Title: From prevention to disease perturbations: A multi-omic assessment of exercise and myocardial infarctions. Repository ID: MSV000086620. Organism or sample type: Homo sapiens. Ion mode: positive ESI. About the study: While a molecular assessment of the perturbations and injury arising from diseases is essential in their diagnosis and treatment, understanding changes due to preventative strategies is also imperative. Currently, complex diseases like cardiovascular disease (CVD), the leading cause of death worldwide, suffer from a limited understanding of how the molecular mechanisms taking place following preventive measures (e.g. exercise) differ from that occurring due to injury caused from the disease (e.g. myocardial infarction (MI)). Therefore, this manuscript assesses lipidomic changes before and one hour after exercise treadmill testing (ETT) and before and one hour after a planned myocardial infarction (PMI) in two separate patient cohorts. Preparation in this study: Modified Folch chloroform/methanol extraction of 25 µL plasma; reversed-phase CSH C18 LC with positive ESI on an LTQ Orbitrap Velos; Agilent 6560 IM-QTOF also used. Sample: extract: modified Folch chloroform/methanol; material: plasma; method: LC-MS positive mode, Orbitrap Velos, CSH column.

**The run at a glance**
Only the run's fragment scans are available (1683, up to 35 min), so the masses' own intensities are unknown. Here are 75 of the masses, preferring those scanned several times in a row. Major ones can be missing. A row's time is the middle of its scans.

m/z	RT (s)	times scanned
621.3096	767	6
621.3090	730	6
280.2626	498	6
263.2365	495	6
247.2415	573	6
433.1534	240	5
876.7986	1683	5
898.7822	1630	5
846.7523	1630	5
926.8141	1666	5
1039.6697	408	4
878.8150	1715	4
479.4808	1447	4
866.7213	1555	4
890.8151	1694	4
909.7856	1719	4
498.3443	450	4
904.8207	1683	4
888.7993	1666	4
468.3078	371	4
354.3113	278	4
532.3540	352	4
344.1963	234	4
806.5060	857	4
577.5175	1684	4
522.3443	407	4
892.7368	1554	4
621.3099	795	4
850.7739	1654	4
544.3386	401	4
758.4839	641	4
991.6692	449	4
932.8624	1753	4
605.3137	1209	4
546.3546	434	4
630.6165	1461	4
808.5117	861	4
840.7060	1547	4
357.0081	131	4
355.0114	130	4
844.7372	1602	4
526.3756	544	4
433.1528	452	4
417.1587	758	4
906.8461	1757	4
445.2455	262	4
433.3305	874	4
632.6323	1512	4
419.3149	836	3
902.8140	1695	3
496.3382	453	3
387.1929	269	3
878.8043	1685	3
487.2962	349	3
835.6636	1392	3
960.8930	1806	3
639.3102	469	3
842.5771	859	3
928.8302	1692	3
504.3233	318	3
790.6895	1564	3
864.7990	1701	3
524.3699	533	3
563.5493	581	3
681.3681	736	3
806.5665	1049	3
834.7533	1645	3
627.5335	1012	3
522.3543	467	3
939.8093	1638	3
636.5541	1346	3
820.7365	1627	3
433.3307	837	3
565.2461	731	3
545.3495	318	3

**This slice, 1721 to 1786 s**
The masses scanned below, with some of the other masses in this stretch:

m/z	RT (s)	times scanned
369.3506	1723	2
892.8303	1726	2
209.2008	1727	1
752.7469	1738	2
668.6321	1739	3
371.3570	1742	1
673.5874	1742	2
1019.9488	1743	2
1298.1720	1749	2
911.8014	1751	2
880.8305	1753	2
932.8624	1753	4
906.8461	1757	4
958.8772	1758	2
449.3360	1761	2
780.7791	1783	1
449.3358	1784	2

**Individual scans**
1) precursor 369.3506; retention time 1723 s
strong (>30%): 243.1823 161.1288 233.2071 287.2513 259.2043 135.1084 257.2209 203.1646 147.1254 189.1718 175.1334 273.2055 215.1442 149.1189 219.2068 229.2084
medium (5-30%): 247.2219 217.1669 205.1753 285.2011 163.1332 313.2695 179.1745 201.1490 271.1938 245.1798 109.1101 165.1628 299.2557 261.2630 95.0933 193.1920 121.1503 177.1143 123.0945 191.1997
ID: Tentative composition C27H45+. This scan alone may not settle the call. Some main peaks are unassigned, so the spectrum may be mixed.

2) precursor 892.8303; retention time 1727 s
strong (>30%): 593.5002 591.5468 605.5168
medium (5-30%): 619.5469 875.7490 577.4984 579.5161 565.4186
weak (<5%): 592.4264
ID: Tentative composition C56H110NO6+.

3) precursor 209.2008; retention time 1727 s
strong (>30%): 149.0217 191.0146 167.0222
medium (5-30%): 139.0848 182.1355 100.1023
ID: The ion is C13H25N2+. This scan alone may not settle the call. Some main peaks are unassigned, so the spectrum may be mixed.

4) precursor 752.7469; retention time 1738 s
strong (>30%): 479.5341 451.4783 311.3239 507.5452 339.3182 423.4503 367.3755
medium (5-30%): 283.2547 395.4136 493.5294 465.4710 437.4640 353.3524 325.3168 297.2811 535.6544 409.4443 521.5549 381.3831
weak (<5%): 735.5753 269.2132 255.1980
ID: Tentative composition C48H98NO4+. Some main peaks are unassigned, so the spectrum may be mixed.

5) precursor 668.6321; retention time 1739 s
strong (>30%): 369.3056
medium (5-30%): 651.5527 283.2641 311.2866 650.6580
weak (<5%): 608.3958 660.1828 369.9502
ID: The ion is C45H82NO2+. This scan alone may not settle the call.

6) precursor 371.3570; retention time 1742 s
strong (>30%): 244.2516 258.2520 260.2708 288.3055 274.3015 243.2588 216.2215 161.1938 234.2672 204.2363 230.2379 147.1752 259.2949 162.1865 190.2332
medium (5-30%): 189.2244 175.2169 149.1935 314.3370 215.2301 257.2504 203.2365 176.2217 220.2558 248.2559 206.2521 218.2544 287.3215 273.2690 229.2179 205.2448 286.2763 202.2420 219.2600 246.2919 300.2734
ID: Tentative composition C27H45+. What was isolated is the M+2 isotope of that ion.

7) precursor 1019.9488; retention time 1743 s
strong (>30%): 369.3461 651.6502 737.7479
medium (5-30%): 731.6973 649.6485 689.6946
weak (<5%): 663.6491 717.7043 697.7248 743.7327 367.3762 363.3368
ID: Tentative composition C72H123O2+. This scan alone may not settle the call. Some main peaks are unassigned, so the spectrum may be mixed.

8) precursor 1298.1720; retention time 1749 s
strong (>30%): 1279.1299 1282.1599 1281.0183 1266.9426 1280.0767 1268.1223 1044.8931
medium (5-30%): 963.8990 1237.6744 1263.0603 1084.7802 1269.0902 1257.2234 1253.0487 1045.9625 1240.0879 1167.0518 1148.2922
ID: Tentative composition C90H153O4+. Another ion of the same compound would help confirm this.

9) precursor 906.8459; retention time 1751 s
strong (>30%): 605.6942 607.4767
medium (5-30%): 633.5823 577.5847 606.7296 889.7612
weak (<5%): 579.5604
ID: Tentative composition C57H112NO6+.
Fragment ions:
  633.5823: C41H77O4+
  605.6942: C43H89+

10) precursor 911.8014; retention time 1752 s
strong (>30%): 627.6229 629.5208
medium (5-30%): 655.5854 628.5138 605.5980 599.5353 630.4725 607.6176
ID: The ion is C57H108NaO6+. This scan alone may not settle the call.

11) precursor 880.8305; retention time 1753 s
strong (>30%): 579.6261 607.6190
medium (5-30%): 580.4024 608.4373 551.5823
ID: The ion is C55H110NO6+. This scan alone may not settle the call.

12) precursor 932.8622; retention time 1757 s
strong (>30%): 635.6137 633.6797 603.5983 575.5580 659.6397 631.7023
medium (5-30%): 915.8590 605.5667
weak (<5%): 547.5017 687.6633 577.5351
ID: Tentative composition C59H114NO6+.

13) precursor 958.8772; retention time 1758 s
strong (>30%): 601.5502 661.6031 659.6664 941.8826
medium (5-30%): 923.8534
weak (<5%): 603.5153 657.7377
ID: Tentative composition C61H116NO6+.

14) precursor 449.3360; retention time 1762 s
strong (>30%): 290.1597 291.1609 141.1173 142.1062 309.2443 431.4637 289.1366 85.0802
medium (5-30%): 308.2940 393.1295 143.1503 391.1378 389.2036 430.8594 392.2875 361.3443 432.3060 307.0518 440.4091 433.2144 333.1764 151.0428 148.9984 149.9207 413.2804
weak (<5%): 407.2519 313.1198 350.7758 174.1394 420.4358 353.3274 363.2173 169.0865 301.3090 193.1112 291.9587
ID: Tentative composition C26H45N2O4+. This scan alone may not settle the call.

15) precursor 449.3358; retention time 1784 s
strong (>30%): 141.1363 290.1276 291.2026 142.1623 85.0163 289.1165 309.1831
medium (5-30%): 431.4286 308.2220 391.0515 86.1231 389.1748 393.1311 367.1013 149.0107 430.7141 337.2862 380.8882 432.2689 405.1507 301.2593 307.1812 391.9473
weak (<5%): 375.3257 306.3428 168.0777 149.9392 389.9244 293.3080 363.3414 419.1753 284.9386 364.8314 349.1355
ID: Tentative composition C26H45N2O4+. This scan alone may not settle the call. Some main peaks are unassigned, so the spectrum may be mixed.

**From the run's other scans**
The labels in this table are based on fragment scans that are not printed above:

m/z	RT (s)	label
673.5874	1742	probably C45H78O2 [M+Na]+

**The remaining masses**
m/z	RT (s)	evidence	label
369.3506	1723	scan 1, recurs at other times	tentatively C27H45+ (the spectrum may be mixed) (perhaps background, or a peak's tail)
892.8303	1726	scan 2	tentatively C56H110NO6+
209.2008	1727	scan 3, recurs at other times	probably C13H25N2+ (the spectrum may be mixed) (perhaps background, or a peak's tail)
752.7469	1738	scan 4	tentatively C48H98NO4+ (the spectrum may be mixed)
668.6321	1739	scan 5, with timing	probably [M+NH4]+ of the molecule that gives 673.5874 (C45H78O2)
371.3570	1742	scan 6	perhaps an isotope peak of C27H45+
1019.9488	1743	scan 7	tentatively C72H123O2+ (the spectrum may be mixed)
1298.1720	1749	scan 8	tentatively C90H153O4+
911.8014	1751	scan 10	probably C57H108NaO6+
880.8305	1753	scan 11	probably C55H110NO6+
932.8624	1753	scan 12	tentatively C59H114NO6+
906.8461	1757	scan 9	tentatively C57H112NO6+
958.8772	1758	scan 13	tentatively C61H116NO6+
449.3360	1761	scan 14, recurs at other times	tentatively C26H45N2O4+ (perhaps background, or a peak's tail)
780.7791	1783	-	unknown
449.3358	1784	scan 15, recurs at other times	tentatively C26H45N2O4+ (the spectrum may be mixed) (perhaps background, or a peak's tail)

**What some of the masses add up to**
- At 1742 s, 2 masses probably come from one molecule, C45H78O2: 673.5874 [M+Na]+ and 668.6321 [M+NH4]+.